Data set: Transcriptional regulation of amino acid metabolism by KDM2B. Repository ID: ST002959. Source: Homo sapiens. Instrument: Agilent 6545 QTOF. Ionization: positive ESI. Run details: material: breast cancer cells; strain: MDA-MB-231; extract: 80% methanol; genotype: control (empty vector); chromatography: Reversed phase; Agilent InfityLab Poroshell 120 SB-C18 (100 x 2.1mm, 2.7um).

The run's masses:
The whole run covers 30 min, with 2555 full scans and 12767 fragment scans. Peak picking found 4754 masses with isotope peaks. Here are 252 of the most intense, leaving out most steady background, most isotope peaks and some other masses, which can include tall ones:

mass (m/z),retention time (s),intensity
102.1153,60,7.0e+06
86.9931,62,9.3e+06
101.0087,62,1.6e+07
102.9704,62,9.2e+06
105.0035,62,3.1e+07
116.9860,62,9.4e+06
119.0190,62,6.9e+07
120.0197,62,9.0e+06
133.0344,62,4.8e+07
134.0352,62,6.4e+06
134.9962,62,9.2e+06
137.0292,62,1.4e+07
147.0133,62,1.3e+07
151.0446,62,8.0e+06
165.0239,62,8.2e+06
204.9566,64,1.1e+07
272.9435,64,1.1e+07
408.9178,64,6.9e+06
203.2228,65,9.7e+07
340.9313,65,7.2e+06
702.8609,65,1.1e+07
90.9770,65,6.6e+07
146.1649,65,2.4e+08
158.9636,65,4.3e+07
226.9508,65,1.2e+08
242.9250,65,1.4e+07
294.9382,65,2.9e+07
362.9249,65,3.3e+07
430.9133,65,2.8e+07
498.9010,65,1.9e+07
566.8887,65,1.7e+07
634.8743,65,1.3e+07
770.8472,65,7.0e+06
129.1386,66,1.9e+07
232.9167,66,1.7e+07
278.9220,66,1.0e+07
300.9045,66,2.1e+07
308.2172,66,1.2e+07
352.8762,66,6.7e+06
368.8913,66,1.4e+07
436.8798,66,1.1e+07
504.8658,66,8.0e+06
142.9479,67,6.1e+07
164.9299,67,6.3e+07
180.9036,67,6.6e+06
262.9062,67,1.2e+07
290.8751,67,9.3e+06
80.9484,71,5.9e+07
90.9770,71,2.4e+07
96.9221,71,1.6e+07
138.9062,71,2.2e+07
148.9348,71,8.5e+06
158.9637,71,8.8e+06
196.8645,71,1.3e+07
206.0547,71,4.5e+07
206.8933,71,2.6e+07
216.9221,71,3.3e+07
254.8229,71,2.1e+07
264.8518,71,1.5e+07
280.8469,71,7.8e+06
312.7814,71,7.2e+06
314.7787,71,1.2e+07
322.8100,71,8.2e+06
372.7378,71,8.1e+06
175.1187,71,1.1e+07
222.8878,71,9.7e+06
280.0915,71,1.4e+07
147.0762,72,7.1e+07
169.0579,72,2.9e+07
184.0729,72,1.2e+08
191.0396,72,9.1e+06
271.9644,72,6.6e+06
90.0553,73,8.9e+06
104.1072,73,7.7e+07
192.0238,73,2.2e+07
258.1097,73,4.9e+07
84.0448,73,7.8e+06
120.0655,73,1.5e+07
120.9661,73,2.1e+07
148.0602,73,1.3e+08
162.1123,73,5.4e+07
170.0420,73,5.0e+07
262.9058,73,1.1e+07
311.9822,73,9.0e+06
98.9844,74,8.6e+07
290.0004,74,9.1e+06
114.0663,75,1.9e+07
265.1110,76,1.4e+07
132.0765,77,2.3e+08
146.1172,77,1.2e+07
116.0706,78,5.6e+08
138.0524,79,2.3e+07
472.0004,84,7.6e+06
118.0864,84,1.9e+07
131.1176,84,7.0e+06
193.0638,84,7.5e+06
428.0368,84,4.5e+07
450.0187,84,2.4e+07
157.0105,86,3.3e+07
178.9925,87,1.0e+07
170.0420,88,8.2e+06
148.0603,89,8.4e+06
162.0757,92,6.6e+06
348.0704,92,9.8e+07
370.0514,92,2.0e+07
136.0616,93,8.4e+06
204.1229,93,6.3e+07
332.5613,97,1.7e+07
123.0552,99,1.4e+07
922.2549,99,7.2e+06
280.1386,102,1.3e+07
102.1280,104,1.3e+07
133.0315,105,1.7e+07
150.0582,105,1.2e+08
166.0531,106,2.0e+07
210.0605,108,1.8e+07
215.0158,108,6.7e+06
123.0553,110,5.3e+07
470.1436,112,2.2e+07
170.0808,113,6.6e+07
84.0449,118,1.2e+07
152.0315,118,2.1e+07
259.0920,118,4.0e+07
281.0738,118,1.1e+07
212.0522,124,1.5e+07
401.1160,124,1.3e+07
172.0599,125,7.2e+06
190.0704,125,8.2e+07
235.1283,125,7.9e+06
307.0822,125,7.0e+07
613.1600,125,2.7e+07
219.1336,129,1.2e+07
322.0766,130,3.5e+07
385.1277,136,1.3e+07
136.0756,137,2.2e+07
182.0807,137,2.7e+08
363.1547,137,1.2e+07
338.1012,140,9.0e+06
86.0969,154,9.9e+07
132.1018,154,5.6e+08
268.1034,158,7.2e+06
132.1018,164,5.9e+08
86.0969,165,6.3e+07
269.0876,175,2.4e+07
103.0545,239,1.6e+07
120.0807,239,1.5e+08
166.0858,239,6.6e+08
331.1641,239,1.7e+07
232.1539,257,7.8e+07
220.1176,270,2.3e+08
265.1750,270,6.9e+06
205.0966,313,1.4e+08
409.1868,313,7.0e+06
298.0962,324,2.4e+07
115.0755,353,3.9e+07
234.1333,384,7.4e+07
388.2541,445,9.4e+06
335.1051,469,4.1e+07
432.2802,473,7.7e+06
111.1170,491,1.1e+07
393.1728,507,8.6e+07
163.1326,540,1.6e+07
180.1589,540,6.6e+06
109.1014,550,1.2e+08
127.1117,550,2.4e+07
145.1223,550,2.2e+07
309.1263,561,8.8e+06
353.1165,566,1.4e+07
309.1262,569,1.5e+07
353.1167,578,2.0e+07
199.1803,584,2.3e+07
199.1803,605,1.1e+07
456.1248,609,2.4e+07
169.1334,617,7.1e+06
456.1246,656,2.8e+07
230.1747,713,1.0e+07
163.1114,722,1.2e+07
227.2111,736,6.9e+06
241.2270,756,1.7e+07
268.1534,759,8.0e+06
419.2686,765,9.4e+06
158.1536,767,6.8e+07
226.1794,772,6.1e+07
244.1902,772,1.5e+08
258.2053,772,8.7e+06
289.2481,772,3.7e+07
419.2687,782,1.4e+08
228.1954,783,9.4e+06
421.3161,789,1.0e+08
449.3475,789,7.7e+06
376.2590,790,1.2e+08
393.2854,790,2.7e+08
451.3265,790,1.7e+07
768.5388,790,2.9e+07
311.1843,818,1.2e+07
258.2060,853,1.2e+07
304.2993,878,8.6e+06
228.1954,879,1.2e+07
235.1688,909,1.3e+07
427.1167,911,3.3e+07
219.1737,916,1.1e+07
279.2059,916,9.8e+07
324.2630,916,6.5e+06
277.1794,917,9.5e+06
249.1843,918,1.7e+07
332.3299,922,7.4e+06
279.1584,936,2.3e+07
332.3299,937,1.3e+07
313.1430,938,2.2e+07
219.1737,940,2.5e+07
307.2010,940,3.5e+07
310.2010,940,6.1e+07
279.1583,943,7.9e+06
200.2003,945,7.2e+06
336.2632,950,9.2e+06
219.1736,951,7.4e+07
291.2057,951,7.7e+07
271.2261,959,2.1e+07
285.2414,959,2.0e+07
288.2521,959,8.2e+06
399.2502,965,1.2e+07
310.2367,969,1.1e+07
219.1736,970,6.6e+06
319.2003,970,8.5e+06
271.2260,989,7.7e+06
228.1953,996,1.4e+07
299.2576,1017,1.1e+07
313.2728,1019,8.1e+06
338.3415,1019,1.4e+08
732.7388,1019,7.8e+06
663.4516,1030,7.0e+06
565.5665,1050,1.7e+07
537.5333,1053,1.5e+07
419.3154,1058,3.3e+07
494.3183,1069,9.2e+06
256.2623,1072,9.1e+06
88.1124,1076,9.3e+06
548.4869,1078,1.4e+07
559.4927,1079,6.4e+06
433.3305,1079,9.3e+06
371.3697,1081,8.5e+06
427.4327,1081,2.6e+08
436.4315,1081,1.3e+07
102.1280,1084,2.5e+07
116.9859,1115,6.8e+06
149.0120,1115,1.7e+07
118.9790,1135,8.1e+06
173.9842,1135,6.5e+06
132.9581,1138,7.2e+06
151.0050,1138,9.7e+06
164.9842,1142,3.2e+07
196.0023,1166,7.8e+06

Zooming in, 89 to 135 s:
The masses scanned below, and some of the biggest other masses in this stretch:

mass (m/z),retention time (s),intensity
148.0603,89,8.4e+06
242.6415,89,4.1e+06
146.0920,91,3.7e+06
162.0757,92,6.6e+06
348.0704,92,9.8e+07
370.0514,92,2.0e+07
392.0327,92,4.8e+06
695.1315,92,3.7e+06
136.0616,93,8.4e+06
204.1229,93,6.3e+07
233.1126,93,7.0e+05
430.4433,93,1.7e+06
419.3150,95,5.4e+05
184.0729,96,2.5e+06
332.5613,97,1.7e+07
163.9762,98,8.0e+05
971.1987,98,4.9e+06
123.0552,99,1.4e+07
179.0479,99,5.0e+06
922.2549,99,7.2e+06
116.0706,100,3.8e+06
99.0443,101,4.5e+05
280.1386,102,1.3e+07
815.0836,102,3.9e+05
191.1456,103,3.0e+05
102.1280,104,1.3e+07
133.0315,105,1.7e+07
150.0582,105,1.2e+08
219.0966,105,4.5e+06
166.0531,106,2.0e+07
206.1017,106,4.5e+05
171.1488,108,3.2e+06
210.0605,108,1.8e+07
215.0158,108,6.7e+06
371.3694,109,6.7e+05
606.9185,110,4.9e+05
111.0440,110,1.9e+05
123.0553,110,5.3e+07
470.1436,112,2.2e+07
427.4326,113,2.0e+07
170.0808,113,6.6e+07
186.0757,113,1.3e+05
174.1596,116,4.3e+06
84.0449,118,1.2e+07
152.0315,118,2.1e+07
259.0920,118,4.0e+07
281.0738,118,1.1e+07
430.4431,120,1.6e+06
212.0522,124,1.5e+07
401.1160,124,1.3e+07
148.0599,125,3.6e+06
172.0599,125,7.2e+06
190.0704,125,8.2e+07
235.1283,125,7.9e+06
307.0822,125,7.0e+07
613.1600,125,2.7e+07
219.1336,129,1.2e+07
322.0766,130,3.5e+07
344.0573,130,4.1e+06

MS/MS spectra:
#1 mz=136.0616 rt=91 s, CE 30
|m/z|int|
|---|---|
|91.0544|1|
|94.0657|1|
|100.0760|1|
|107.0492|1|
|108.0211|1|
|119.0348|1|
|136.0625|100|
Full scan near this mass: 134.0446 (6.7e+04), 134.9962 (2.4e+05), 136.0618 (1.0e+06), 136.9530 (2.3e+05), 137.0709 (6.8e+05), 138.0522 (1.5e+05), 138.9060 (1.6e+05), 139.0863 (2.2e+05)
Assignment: Neutral losses: NH3 to 119.0348. Composition C5H6N5+; not identified further. May be an in-source fragment.

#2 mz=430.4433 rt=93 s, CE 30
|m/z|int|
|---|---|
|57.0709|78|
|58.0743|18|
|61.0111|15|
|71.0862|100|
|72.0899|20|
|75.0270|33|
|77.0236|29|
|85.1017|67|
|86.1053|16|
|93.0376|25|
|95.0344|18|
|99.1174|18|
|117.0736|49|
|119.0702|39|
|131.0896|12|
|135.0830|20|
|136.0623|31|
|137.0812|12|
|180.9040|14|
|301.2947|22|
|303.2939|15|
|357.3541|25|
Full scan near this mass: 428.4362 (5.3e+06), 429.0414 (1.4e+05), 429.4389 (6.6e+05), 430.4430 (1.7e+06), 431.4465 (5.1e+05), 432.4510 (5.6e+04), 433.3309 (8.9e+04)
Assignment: Low-mass fragments fit 136.0623 C5H6N5+, 119.0702 C5H11O3+, 85.1017 C6H13+, 77.0236 C2H5O3+, 71.0862 C5H11+. No formula scored well. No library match.

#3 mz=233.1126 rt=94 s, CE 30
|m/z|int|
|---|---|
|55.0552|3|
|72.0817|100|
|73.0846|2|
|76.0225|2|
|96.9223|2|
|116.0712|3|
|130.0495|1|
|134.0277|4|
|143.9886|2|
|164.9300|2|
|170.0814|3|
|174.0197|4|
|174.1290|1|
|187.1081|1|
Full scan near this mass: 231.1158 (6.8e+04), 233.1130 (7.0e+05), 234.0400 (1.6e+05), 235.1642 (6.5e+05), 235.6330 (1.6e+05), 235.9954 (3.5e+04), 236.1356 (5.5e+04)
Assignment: [M+H]+ of C9H16N2O5; probably H-val-asp-oh, CC(C)C(N)C(=O)NC(CC(=O)O)C(=O)O or a near isomer. (p = 0.70) Likely class: Carboxylic acids and derivatives.

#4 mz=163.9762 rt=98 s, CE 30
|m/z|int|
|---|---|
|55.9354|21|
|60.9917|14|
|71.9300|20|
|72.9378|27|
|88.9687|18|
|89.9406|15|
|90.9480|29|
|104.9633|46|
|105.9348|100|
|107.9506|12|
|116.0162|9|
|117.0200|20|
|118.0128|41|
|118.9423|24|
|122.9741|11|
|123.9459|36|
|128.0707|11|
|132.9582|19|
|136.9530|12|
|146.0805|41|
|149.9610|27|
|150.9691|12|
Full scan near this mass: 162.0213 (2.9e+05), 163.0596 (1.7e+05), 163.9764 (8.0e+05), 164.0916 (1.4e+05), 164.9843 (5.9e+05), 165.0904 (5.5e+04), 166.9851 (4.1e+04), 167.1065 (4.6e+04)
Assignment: Likely inorganic or metal-containing ion. (p = 0.80)

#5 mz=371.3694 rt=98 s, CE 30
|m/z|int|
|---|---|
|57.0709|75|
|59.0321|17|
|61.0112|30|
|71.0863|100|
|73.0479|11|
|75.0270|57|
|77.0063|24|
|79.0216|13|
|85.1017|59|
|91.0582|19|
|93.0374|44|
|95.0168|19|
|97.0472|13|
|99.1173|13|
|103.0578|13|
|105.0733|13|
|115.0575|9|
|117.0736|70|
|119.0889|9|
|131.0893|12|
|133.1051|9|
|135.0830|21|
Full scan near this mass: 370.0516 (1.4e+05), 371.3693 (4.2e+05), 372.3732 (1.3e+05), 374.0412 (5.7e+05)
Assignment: Low-mass fragments fit 99.1173 C7H15+, 85.1017 C6H13+, 71.0863 C5H11+. No formula scored well. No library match.

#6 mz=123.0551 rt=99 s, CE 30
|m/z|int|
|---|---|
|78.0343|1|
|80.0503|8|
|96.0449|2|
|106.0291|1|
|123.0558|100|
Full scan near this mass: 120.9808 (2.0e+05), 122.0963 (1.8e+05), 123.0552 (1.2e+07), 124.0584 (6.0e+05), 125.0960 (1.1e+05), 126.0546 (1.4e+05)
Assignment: Neutral losses: HCN to 96.0449, HNCO to 80.0503. Fragment formulas: 106.0291 C6H4NO+, 96.0449 C5H6NO+, 80.0503 C5H6N+, 78.0343 C5H4N+. Likely Nicotinamide, NC(=O)c1cccnc1 (C6H6N2O, [M+H]+). (p = 0.90). Likely class: Pyridines and derivatives.
Structure candidates for C6H6N2O [M+H]+, most likely first: Nicotinamide, NC(=O)c1cccnc1: 0.90 | something else: 0.10

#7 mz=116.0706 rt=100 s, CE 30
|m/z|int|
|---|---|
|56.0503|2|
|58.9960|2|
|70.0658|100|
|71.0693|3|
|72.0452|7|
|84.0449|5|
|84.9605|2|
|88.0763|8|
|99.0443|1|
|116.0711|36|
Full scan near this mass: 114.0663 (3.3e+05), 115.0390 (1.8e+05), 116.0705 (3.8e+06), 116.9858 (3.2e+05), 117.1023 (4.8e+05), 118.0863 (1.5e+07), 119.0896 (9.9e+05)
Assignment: Neutral losses: CH2O2 to 70.0658. C5H10NO2+; most likely C5H9NO2 as [M+H]+. No structure assigned. (p = 0.75)

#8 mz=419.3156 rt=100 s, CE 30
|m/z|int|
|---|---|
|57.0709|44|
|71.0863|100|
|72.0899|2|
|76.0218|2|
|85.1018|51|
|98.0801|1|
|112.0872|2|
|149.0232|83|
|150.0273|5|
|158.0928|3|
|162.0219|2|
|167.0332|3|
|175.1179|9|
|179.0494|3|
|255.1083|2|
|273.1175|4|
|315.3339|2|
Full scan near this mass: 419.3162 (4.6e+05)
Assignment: Low-mass fragments fit 85.1018 C6H13+, 71.0863 C5H11+. No formula scored well. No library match.

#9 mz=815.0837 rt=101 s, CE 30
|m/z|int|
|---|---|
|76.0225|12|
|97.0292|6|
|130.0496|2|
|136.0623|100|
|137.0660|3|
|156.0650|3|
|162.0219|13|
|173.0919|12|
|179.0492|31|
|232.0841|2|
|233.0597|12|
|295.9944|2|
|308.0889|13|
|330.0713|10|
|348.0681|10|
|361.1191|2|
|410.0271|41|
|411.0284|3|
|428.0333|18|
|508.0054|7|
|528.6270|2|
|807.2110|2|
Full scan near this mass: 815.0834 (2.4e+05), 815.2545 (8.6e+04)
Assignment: Low-mass fragments fit 136.0623 C5H6N5+, 97.0292 C5H5O2+. No formula scored well. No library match.

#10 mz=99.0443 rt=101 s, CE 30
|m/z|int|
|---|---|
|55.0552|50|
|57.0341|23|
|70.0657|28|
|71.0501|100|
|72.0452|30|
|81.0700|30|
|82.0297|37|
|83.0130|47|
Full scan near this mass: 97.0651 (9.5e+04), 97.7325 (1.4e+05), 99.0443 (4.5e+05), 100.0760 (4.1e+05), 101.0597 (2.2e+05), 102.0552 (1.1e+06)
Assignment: Neutral losses: CO to 71.0501, C2H2O to 57.0341, CO2 to 55.0552. Low-mass fragments fit 83.0130 C4H3O2+, 57.0341 C3H5O+. No formula scored well. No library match.

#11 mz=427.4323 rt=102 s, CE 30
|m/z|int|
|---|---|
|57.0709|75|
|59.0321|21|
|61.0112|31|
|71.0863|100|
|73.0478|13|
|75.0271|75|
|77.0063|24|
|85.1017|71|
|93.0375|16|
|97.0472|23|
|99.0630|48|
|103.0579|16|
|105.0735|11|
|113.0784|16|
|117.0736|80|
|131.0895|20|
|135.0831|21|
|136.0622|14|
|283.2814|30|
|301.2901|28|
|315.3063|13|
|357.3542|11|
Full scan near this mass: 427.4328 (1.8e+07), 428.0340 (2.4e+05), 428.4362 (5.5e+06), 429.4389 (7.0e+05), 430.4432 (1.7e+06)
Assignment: Low-mass fragments fit 136.0622 C5H6N5+, 85.1017 C6H13+, 71.0863 C5H11+. No formula scored well. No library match.

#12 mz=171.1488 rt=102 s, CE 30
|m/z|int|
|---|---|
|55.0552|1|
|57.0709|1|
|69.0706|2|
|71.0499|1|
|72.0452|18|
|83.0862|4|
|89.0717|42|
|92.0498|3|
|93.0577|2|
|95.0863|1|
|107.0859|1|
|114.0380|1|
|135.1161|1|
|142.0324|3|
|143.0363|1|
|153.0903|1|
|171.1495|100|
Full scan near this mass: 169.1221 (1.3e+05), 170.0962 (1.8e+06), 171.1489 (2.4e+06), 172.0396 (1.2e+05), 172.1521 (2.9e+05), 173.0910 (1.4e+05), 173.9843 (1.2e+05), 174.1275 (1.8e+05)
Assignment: Fragment formulas: 89.0717 C3H9N2O+, 72.0452 C3H6NO+. Tentatively 3-Cyclohexyl-1,1-dimethylurea, CN(C)C(=O)NC1CCCCC1 (C9H18N2O, [M+H]+). (p = 0.65).
Structure candidates for C9H18N2O [M+H]+, most likely first: 3-Cyclohexyl-1,1-dimethylurea, CN(C)C(=O)NC1CCCCC1: 0.65 | something else: 0.35

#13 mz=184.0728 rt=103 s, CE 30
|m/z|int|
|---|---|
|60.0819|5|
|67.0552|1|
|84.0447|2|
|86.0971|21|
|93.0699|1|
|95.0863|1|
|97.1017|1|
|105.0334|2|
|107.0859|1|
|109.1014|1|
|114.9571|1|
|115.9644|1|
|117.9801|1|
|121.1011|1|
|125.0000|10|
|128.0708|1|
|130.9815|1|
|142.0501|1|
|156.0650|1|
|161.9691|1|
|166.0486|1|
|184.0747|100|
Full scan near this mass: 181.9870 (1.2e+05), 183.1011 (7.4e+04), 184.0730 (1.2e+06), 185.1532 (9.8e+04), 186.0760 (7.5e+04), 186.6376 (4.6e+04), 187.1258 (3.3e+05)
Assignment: Neutral losses: C3H9N to 125.0000, H3PO4 to 86.0971. Composition C5H15NO4P+; not identified further. This scan alone may not settle the call. (p = 0.98)

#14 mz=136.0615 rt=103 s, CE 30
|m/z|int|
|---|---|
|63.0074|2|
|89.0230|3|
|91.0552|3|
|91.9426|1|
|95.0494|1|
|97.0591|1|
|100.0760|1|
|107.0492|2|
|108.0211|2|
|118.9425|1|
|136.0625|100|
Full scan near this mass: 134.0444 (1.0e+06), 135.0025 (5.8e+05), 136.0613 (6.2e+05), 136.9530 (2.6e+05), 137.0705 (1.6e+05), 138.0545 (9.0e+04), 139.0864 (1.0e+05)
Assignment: Composition C5H6N5+; not identified further.

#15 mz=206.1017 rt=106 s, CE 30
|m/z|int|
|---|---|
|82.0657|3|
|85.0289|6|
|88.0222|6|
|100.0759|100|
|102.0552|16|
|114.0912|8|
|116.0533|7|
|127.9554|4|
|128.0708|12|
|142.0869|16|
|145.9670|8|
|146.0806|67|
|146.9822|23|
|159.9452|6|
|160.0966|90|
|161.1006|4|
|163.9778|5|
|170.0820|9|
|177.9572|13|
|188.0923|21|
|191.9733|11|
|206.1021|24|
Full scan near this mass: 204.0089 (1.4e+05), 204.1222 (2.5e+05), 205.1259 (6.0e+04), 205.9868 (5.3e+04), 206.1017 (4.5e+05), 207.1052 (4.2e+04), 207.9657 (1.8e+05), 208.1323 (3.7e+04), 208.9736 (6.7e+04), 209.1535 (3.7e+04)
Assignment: Neutral losses: H2O to 188.0923, CH2O2 to 160.0966, C2H4O2 to 146.0806, CH2O2 + H2O to 142.0869. C8H16NO5+; most likely C8H15NO5 as [M+H]+. No structure assigned. The call may need more than this one scan. (p = 0.70)

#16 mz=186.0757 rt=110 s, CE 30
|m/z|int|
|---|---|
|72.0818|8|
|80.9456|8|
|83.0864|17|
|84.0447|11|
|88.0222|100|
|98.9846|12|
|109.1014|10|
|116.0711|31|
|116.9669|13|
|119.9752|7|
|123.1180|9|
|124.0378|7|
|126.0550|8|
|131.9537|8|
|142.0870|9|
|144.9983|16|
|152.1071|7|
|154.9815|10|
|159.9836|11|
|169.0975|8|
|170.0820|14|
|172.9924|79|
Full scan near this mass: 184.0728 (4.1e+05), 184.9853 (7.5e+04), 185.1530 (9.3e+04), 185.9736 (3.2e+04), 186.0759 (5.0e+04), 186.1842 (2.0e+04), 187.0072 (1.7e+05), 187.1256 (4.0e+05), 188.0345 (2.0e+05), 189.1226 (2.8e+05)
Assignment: Composition C8H12NO4+; not identified further. Another ion of the same compound would help confirm this. Some main peaks are unassigned, so the spectrum may be mixed. The spectrum may be mixed.

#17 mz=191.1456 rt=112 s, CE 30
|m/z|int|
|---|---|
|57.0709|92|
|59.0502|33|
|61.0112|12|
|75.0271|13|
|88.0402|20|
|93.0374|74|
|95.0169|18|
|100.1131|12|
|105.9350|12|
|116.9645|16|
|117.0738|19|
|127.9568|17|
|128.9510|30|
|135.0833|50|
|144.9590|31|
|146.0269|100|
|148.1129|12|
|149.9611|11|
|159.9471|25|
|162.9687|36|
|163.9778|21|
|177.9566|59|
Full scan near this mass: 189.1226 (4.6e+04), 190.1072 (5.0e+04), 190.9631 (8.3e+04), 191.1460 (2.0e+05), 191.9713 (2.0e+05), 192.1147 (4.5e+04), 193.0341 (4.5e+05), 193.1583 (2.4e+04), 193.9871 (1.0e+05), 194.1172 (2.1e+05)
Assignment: Neutral losses: C4H8 to 135.0833. No formula scored well. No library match.

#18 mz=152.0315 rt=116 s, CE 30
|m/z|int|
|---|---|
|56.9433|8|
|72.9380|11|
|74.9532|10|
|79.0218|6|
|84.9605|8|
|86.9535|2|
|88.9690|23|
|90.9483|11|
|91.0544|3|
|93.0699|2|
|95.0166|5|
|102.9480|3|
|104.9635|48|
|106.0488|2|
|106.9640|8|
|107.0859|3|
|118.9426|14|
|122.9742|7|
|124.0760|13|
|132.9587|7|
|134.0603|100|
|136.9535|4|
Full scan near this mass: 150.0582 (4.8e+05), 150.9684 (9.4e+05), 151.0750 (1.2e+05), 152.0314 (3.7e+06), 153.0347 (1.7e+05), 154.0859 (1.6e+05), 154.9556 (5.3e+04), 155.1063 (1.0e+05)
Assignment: Composition C5H7NNaO3+; not identified further. Another ion of the same compound would help confirm this. Some main peaks are unassigned, so the spectrum may be mixed.

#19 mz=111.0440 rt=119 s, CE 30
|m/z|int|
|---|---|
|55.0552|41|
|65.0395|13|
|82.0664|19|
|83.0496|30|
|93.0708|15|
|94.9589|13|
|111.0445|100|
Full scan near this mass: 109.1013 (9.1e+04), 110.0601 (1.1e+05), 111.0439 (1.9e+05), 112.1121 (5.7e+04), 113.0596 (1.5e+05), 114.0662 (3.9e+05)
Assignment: Neutral losses: CO to 83.0496, CH2O2 to 65.0395. Assigned ions: 83.0496 C5H7O+, 65.0395 C5H5+, 55.0552 C4H7+. C6H7O2+; most likely C6H6O2 as [M+H]+. No structure assigned. (p = 0.81).
Structure candidates for C6H6O2 [M+H]+, most likely first: Hydroquinone, Oc1ccc(O)cc1: 0.16 | Catechol, Oc1ccccc1O: 0.10 | Resorcinol, Oc1cccc(O)c1: 0.05 | something else: 0.69

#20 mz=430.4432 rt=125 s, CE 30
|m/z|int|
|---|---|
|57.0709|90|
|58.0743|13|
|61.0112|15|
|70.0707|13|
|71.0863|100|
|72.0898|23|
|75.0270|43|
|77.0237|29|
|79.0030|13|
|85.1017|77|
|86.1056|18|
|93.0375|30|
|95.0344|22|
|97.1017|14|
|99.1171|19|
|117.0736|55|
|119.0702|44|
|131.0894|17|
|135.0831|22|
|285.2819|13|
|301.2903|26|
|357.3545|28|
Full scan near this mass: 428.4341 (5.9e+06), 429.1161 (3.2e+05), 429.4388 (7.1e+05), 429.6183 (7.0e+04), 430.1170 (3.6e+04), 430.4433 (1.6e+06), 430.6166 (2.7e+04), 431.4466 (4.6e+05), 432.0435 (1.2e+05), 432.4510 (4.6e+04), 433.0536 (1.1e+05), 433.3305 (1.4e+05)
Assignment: Low-mass fragments fit 119.0702 C5H11O3+, 99.1171 C7H15+, 85.1017 C6H13+, 77.0237 C2H5O3+, 71.0863 C5H11+. No formula scored well. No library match.

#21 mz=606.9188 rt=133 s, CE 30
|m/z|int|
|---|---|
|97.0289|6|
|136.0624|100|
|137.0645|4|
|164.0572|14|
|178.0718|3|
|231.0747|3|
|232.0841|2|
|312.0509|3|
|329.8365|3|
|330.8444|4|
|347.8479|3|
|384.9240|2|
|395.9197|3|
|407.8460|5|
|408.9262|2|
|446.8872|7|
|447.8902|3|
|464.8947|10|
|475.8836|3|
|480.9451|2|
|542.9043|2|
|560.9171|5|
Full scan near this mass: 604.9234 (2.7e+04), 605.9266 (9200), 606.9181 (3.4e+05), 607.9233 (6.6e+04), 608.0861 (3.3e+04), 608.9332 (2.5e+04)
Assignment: Low-mass fragments fit 164.0572 C6H6N5O+, 136.0624 C5H6N5+, 97.0289 C5H5O2+. No formula scored well. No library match.

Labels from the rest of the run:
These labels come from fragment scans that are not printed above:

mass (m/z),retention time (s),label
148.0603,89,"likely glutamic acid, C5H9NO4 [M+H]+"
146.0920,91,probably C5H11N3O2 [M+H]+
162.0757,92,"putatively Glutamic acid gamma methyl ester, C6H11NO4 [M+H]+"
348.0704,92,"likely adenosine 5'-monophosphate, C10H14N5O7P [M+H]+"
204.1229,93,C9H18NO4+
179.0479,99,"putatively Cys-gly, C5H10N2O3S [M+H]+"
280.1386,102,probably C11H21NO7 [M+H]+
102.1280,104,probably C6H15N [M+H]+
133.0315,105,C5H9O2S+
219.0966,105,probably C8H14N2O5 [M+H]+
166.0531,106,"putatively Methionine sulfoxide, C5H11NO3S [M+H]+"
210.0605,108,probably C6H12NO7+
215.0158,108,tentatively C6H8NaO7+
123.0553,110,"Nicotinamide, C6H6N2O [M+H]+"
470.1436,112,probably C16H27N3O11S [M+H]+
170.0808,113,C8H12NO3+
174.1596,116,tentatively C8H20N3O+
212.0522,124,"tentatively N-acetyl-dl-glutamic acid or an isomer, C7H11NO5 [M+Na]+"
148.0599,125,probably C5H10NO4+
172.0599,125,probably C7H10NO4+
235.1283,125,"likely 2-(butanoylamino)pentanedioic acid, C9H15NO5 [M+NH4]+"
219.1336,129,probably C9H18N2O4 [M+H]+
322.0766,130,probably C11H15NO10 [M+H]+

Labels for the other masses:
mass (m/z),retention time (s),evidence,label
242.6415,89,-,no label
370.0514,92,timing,probably [M+Na]+ of the molecule that gives 348.0704 (likely adenosine 5'-monophosphate)
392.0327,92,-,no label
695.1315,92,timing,probably [2M+H]+ of the molecule that gives 348.0704 (likely adenosine 5'-monophosphate)
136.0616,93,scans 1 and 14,probably C5H6N5+
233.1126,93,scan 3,"likely H-val-asp-oh or an isomer, C9H16N2O5 [M+H]+"
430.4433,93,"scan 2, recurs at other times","no label (perhaps background, or a peak's tail)"
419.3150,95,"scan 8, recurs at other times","no label (perhaps background, or a peak's tail)"
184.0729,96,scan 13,probably C5H15NO4P+
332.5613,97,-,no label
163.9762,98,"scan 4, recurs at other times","probably an inorganic or metal-containing ion (perhaps background, or a peak's tail)"
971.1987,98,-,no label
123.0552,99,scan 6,"likely Nicotinamide, C6H6N2O [M+H]+"
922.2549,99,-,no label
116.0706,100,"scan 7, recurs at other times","probably C5H9NO2 [M+H]+ (perhaps background, or a peak's tail)"
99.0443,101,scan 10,no label
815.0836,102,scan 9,no label
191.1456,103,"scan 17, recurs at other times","no label (perhaps background, or a peak's tail)"
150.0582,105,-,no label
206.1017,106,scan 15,probably C8H15NO5 [M+H]+
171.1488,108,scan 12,"tentatively 3-Cyclohexyl-1,1-dimethylurea, C9H18N2O [M+H]+"
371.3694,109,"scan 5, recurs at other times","no label (perhaps background, or a peak's tail)"
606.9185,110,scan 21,no label
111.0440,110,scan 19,probably C6H6O2 [M+H]+
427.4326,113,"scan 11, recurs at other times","no label (perhaps background, or a peak's tail)"
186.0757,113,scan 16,probably C8H12NO4+ (the spectrum may be mixed)
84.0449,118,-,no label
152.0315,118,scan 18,"probably C5H7NNaO3+ (the spectrum may be mixed), which with 259.0920 and 281.0738 fits [M+Na]+ of C5H7NO3"
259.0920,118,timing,probably [2M+H]+ of the molecule that gives 152.0315 (C5H7NO3)
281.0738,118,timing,probably [2M+Na]+ of the molecule that gives 152.0315 (C5H7NO3)
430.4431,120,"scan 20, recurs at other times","no label (perhaps background, or a peak's tail)"
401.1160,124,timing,probably [2M+Na]+ of the molecule that gives 212.0522 (tentatively N-acetyl-dl-glutamic acid or an isomer)
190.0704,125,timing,probably [M+H]+ of the molecule that gives 212.0522 (tentatively N-acetyl-dl-glutamic acid or an isomer)
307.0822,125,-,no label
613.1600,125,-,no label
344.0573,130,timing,probably [M+Na]+ of the molecule that gives 322.0766 (C11H15NO10)

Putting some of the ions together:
- At 92 s, 3 masses probably come from one molecule, likely adenosine 5'-monophosphate (C10H14N5O7P): 348.0704 [M+H]+, 370.0514 [M+Na]+ and 695.1315 [2M+H]+.
- At 118 s, 3 masses probably come from one molecule, C5H7NO3: 152.0315 [M+Na]+, 259.0920 [2M+H]+ and 281.0738 [2M+Na]+.
- At 124 s, 3 masses probably come from one molecule, tentatively N-acetyl-dl-glutamic acid or an isomer (C7H11NO5): 212.0522 [M+Na]+, 190.0704 [M+H]+ and 401.1160 [2M+Na]+.
- At 130 s, 2 masses probably come from one molecule, C11H15NO10: 322.0766 [M+H]+ and 344.0573 [M+Na]+.